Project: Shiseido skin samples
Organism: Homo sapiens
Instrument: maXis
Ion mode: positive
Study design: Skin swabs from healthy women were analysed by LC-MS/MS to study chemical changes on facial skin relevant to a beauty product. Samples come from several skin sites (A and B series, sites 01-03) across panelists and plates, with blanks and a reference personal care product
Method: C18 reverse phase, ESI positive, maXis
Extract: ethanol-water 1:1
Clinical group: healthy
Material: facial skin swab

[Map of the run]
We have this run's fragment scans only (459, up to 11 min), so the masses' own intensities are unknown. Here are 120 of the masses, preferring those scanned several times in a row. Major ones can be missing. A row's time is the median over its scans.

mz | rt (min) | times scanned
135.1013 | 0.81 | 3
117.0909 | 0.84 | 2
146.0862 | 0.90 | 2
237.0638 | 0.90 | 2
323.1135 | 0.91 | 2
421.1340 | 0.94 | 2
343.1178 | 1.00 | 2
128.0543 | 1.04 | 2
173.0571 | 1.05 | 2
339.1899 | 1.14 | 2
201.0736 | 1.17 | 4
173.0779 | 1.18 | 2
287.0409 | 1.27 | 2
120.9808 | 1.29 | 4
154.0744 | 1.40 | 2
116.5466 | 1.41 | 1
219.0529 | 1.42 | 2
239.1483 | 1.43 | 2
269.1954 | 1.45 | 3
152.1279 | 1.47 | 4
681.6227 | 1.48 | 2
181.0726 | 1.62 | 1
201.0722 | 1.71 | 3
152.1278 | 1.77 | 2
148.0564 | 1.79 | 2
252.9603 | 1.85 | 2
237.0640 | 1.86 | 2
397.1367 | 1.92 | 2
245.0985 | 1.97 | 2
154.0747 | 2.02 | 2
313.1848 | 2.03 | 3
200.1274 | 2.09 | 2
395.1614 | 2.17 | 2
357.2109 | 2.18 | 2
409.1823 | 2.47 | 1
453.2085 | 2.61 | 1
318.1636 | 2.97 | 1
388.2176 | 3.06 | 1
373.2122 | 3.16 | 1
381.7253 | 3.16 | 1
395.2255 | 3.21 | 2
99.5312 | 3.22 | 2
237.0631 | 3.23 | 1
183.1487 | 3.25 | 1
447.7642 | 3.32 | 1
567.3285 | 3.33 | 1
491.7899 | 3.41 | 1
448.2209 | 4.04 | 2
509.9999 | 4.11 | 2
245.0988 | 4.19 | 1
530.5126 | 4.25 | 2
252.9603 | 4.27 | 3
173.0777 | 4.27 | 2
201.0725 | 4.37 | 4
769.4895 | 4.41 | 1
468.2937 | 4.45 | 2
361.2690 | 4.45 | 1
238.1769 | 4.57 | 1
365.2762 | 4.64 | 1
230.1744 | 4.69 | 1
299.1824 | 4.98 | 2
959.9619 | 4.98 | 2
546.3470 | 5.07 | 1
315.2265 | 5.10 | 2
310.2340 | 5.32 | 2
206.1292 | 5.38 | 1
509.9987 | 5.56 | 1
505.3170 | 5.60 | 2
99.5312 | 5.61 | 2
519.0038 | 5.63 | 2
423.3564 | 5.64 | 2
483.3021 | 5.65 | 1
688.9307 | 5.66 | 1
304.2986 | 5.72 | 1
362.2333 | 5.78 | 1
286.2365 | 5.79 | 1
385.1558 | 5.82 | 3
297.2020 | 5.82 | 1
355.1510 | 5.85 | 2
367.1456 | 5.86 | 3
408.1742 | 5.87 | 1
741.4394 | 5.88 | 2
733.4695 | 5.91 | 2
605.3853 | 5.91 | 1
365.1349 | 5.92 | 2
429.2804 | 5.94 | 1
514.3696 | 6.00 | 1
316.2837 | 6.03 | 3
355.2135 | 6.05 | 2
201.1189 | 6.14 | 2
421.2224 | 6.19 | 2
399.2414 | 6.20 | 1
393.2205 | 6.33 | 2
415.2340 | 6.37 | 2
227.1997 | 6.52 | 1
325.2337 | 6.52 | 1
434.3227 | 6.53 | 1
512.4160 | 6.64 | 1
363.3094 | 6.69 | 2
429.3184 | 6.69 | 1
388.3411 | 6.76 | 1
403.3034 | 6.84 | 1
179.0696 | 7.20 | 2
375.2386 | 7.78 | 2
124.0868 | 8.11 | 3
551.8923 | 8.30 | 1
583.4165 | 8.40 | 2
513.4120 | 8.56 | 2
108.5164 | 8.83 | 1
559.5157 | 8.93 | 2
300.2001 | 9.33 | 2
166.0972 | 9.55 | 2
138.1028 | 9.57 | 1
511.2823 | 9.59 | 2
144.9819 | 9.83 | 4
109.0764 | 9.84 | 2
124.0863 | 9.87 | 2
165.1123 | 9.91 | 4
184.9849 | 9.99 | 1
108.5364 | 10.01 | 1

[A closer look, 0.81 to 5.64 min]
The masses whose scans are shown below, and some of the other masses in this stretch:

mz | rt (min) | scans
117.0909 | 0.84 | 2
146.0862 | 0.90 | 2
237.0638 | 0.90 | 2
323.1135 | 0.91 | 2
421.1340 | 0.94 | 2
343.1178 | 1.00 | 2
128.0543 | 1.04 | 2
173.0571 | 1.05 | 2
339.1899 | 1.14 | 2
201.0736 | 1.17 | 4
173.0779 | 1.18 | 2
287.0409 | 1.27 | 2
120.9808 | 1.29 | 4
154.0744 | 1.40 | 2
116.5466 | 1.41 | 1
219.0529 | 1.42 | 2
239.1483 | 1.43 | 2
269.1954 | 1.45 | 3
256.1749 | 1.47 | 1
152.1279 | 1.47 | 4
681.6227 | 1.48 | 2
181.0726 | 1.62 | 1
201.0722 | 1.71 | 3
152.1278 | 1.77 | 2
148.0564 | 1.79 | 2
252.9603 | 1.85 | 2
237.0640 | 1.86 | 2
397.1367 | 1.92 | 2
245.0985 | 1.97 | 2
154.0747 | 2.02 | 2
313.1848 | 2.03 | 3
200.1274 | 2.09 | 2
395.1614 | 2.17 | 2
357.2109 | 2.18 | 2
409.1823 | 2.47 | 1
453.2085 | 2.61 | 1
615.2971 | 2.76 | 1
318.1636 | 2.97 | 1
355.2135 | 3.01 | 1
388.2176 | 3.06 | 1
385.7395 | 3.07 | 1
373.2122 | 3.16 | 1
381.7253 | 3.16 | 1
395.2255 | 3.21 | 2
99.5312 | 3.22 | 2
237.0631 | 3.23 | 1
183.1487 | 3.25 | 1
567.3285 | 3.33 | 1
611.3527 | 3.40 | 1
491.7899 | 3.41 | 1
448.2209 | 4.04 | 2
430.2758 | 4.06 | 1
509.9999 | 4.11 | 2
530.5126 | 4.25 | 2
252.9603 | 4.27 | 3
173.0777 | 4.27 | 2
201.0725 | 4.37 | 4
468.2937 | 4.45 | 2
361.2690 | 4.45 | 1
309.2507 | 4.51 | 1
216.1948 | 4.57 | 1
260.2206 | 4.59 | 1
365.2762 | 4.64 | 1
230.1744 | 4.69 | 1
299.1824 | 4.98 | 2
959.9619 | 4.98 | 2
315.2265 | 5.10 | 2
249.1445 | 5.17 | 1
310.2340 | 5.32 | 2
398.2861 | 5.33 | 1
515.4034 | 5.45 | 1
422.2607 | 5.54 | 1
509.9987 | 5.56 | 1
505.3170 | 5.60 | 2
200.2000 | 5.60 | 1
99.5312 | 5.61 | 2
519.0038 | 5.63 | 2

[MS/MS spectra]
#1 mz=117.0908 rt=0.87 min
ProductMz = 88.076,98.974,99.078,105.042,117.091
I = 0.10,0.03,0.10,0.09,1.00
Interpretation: Ion C6H13O2+, likely [M+H]+ of C6H12O2; structure open.

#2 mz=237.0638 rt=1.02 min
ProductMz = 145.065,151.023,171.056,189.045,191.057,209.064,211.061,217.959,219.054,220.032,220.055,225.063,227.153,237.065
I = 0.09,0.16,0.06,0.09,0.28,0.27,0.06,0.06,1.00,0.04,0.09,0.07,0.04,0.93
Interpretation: Ion C14H9N2O2+, likely [M+H]+ of C14H8N2O2; structure open. A better scan would help confirm this. Confidence 0.81.
Possible structures for C14H8N2O2 [M+H]+ (probability): O=c1[nH]c2cc3c4c(cccc4c2[nH]c1=O)C=C3: 0.22; O=c1ccc2nc(O)cc3c4ccccc4n1c23: 0.09; O=c1cccc(C#CC#Cc2cccc(=O)[nH]2)[nH]1: 0.07; something else: 0.62
Assigned peaks: m/z 237.065 C14H9N2O2+ (precursor); m/z 171.056 C10H7N2O+

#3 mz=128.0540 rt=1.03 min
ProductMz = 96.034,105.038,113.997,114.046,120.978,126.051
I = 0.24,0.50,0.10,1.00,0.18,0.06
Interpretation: Ion formula probably C6H10NS+. A better scan would help confirm this. Much of the strong signal is not assigned to this ion.

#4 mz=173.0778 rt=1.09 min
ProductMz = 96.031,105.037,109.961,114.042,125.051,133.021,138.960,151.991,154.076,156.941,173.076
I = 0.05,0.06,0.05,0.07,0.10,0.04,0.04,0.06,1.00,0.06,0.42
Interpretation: Ion formula probably C6H14NaO4+. This ion alone may not settle the call. Much of the strong signal is not assigned to this ion.

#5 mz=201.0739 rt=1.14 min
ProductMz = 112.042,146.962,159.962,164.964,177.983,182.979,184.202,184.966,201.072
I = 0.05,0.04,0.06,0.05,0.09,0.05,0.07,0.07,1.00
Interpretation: Likely inorganic or metal-containing ion. A better scan would help confirm this. Confidence 0.77.

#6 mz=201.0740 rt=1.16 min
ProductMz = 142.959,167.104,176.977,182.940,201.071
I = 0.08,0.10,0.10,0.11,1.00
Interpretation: Likely inorganic or metal-containing ion. A better scan would help confirm this. Confidence 0.78.

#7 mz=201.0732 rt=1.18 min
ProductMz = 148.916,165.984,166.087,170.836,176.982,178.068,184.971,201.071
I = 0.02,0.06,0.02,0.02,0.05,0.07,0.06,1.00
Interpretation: Likely inorganic or metal-containing ion. A better scan would help confirm this. Confidence 0.78.

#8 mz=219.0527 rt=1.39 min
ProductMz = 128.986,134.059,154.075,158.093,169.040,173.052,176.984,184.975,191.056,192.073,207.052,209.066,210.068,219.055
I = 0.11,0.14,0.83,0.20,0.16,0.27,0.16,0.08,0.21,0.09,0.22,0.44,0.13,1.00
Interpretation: Ion formula probably C14H7N2O+. May be an in-source fragment. Much of the strong signal is not assigned to this ion.

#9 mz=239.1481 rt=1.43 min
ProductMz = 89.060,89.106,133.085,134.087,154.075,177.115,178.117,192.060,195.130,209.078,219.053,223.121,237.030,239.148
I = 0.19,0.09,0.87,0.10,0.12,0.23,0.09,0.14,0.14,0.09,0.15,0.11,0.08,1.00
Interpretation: Ion formula C10H23O6+; adduct and structure open. A better scan would help confirm this.

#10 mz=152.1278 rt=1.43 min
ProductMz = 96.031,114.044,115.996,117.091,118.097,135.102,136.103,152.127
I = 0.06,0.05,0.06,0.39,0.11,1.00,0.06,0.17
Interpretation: Ion C6H18NO3+, likely [M+NH4]+ of C6H14O3; structure open. Confidence 0.81.
Possible structures for C6H14O3 [M+NH4]+ (probability): 1,1'-oxydi-2-propanol, CC(O)COCC(C)O: 0.17; poly(propylene glycol) macromolecule, CC(O)COC(C)CO: 0.12; 3-(3-hydroxypropoxy)propan-1-ol, OCCCOCCCO: 0.07; something else: 0.64
Assigned peaks: m/z 152.127 C6H18NO3+ (precursor); m/z 135.102 C6H15O3+; m/z 117.091 C6H13O2+

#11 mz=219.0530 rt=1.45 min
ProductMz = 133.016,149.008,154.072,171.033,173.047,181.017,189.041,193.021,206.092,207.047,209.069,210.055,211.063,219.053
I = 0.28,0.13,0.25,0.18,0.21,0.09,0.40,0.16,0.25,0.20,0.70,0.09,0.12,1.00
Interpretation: Probably not a sample metabolite as such: calcium adduct ion, CaC7H15O5+. A better scan would help confirm this. Confidence 0.91.

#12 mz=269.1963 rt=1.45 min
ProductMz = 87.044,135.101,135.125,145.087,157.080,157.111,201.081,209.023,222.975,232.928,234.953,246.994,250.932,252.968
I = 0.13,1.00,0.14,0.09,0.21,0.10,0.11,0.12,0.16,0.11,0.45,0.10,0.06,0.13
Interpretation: Appears at about the same time as scan 10, and the two masses fit one molecule, C6H14O3, as [M+NH4]+ there and [2M+H]+ here. The ion is then C12H29O6+.

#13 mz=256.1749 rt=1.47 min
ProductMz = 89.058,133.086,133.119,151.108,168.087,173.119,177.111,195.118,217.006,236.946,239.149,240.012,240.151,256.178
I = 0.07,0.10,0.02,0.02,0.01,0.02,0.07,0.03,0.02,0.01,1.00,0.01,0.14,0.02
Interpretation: Best structure, with high confidence: pentaethylene glycol, OCCOCCOCCOCCOCCO (C10H22O6, [M+NH4]+). Confidence 0.91.
Possible structures for C10H22O6 [M+NH4]+ (probability): pentaethylene glycol, OCCOCCOCCOCCOCCO: 0.91; something else: 0.09
Assigned peaks: m/z 256.178 C10H26NO6+ (precursor); m/z 239.149 C10H23O6+; m/z 177.111 C8H17O4+ (piece *CCOCCOCCOCCO); m/z 133.086 C6H13O3+ (piece *CCOCCOCCO); m/z 89.058 C4H9O2+ (piece *CCOCCO)

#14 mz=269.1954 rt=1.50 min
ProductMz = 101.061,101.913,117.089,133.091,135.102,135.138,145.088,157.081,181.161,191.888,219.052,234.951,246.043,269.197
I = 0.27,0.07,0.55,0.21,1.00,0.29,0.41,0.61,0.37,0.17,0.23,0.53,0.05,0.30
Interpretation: Comes out with scan 10, and together they fit one molecule, C6H14O3, as [M+NH4]+ there and [2M+H]+ here. So this ion is probably C12H29O6+.

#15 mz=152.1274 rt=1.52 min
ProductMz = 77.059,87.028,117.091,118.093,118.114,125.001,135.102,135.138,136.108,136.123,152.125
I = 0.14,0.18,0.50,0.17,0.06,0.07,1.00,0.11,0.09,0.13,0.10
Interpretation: Ion C6H18NO3+, likely [M+NH4]+ of C6H14O3; structure open. Confidence 0.78.
Possible structures for C6H14O3 [M+NH4]+ (probability): 1,1'-oxydi-2-propanol, CC(O)COCC(C)O: 0.17; poly(propylene glycol) macromolecule, CC(O)COC(C)CO: 0.12; 3-(3-hydroxypropoxy)propan-1-ol, OCCCOCCCO: 0.07; something else: 0.64
Assigned peaks: m/z 135.102 C6H15O3+; m/z 117.091 C6H13O2+; m/z 77.059 C3H9O2+

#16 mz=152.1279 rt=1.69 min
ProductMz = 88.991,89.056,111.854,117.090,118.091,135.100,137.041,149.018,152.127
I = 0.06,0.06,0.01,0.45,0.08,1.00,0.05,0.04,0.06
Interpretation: Ion C6H18NO3+, likely [M+NH4]+ of C6H14O3; structure open. Confidence 0.80. Likely class: Organooxygen compounds.
Possible structures for C6H14O3 [M+NH4]+ (probability): 1,1'-oxydi-2-propanol, CC(O)COCC(C)O: 0.17; poly(propylene glycol) macromolecule, CC(O)COC(C)CO: 0.12; 3-(3-hydroxypropoxy)propan-1-ol, OCCCOCCCO: 0.07; something else: 0.64
Assigned peaks: m/z 152.127 C6H18NO3+ (precursor); m/z 135.100 C6H15O3+; m/z 117.090 C6H13O2+

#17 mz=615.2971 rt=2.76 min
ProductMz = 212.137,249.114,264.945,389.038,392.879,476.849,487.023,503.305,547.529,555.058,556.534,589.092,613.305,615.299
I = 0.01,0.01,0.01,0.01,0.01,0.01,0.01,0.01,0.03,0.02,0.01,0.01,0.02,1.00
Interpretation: Ion formula probably C25H52KO14+. This ion alone may not settle the call.

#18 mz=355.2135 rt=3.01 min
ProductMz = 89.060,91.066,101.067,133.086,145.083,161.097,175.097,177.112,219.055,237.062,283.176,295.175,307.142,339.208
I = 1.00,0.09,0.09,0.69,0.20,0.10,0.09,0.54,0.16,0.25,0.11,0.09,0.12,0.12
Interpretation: Fragments with one fitting formula: 89.060 C4H9O2+.

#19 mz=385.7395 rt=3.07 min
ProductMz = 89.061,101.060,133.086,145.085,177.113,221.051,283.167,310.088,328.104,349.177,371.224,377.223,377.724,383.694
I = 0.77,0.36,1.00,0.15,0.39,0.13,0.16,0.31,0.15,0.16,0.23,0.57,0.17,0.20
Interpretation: Fragments with one fitting formula: 89.061 C4H9O2+.

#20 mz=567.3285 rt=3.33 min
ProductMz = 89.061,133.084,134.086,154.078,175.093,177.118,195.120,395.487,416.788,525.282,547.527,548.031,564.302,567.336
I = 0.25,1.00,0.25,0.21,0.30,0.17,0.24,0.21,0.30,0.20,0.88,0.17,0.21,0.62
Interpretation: Mass differences fit C3H6 to 525.282. Fragments with one fitting formula: 89.061 C4H9O2+.

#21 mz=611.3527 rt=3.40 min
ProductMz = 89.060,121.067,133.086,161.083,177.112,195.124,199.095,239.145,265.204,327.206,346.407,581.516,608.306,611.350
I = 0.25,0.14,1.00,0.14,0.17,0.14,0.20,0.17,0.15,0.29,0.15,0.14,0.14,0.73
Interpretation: Fragments with one fitting formula: 89.060 C4H9O2+.

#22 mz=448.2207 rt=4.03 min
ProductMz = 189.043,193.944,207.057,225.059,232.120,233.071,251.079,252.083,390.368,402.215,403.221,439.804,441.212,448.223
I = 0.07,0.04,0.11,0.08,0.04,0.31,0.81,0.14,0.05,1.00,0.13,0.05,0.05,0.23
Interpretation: Mass differences fit CH2O2 to 402.215.

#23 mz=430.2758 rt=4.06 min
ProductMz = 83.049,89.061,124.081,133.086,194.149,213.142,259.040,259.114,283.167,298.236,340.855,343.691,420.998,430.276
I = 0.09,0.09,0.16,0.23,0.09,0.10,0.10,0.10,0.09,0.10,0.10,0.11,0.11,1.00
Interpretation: Mass differences fit C5H8O4 to 298.236. Fragments with one fitting formula: 89.061 C4H9O2+.

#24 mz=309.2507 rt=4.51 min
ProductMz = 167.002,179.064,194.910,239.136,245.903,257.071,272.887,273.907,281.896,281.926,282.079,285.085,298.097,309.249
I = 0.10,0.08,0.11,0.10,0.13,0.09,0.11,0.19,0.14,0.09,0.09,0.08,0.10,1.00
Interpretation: Ion formula probably C16H34N2NaO2+. This ion alone may not settle the call.

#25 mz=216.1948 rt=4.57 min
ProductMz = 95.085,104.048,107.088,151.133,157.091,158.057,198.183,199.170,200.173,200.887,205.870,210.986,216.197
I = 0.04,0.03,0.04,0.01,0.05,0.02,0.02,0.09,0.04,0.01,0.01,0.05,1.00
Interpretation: Ion formula probably C12H26NO2+.

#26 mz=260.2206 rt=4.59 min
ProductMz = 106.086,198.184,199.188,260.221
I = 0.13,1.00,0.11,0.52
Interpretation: [M+H]+ of C14H29NO3; best candidate, uncertain: N,N-bis(2-hydroxyethyl)decanamide, CCCCCCCCCC(=O)N(CCO)CCO. A better scan would help confirm this. Confidence 0.67.
Possible structures for C14H29NO3 [M+H]+ (probability): N,N-bis(2-hydroxyethyl)decanamide, CCCCCCCCCC(=O)N(CCO)CCO: 0.67; something else: 0.33
Assigned peaks: m/z 260.221 C14H30NO3+ (precursor); m/z 198.184 C12H24NO+; m/z 106.086 C4H12NO2+

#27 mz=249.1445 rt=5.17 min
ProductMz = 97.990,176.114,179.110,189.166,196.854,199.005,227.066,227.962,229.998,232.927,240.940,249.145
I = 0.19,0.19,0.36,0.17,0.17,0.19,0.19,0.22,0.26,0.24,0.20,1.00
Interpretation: Ion formula probably C13H22NaO3+. This ion alone may not settle the call. Much of the strong signal is not assigned to this ion.

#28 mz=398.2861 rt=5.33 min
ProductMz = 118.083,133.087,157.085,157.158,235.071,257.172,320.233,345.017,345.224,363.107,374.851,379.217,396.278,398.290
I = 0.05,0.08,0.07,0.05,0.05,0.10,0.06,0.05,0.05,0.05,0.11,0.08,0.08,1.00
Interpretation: Ion formula probably C20H41NNaO5+. This ion alone may not settle the call.

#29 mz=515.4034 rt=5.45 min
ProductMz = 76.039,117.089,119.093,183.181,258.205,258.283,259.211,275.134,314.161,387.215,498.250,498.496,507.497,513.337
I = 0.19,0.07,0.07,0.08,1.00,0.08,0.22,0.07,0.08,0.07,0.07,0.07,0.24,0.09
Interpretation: Ion formula C28H55N2O6+; adduct and structure open. A better scan would help confirm this. Confidence 0.96.
Assigned peaks: m/z 258.205 C14H28NO3+; m/z 117.089 C6H13O2+; m/z 76.039 C2H6NO2+

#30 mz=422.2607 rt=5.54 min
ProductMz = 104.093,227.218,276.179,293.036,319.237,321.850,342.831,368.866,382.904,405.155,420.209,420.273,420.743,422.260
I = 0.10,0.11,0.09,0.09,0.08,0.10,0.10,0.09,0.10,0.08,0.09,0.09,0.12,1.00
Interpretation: Ion formula probably C20H37N3NaO5+. This ion alone may not settle the call.

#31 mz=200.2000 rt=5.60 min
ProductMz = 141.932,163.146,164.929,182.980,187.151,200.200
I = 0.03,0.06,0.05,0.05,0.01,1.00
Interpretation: Ion formula probably C12H26NO+.

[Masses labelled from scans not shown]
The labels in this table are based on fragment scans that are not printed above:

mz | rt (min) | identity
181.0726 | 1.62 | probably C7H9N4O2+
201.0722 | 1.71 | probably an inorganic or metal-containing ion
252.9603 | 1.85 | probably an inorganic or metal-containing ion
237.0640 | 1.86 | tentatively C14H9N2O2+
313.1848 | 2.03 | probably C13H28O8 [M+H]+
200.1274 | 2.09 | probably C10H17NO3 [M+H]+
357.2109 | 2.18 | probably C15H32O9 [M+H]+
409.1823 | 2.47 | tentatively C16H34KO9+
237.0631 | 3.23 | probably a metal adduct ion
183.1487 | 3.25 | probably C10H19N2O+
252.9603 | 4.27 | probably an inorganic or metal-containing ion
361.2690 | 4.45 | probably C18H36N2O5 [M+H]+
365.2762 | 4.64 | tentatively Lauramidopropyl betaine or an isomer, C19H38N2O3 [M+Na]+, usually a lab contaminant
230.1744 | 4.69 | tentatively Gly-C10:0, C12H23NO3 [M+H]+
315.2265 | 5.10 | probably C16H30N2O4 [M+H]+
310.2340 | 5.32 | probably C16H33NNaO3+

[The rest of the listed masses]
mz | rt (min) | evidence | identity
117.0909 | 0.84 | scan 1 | probably C6H12O2 [M+H]+
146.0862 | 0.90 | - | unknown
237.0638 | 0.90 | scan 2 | probably C14H8N2O2 [M+H]+
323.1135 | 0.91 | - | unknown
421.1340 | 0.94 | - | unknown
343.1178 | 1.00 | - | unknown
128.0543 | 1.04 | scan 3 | tentatively C6H10NS+ (the spectrum may be mixed)
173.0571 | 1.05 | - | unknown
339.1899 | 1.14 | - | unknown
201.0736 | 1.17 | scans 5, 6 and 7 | probably an inorganic or metal-containing ion
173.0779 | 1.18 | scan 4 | tentatively C6H14NaO4+ (the spectrum may be mixed)
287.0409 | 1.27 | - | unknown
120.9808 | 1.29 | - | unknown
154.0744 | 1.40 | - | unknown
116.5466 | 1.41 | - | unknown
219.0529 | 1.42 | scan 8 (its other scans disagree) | tentatively C14H7N2O+ (the spectrum may be mixed)
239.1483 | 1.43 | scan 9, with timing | probably [M+H]+ of the molecule that gives 256.1749 (pentaethylene glycol), usually a lab contaminant
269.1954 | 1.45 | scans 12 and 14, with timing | probably [2M+H]+ of the molecule that gives 152.1279 (C6H14O3)
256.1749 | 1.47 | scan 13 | pentaethylene glycol, C10H22O6 [M+NH4]+, usually a lab contaminant
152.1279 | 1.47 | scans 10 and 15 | probably C6H14O3 [M+NH4]+
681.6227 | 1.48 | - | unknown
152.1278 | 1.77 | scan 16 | probably C6H14O3 [M+NH4]+
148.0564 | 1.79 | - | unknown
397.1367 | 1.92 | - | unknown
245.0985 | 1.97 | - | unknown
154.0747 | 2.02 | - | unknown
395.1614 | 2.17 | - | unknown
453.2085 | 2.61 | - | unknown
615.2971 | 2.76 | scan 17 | tentatively C25H52KO14+
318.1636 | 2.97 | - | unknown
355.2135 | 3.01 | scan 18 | unknown
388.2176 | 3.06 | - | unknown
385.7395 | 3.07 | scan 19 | unknown
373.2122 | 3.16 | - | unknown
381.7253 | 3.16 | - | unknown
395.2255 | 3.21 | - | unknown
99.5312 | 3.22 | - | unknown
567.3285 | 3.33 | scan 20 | unknown
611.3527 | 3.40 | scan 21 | unknown
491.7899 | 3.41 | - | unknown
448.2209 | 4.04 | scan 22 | unknown
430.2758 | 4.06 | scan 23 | unknown
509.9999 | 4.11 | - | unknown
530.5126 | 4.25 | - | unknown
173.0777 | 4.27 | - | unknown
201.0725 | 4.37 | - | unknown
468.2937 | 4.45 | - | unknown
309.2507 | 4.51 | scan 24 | tentatively C16H34N2NaO2+
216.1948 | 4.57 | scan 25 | tentatively C12H26NO2+
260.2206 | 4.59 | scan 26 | tentatively N,N-bis(2-hydroxyethyl)decanamide, C14H29NO3 [M+H]+, usually a lab contaminant
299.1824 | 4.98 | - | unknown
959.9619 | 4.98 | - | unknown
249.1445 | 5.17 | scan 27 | tentatively C13H22NaO3+ (the spectrum may be mixed)
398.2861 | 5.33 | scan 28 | tentatively C20H41NNaO5+
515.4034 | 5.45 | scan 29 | probably C28H55N2O6+
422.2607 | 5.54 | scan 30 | tentatively C20H37N3NaO5+
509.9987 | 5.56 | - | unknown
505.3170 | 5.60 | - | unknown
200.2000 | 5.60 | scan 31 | tentatively C12H26NO+
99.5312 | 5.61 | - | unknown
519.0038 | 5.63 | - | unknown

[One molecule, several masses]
- At 1.47 min, 2 masses probably come from one molecule, pentaethylene glycol (C10H22O6), usually a lab contaminant: 256.1749 [M+NH4]+ and 239.1483 [M+H]+.
- At 1.47 min, 2 masses probably come from one molecule, C6H14O3: 152.1279 [M+NH4]+ and 269.1954 [2M+H]+.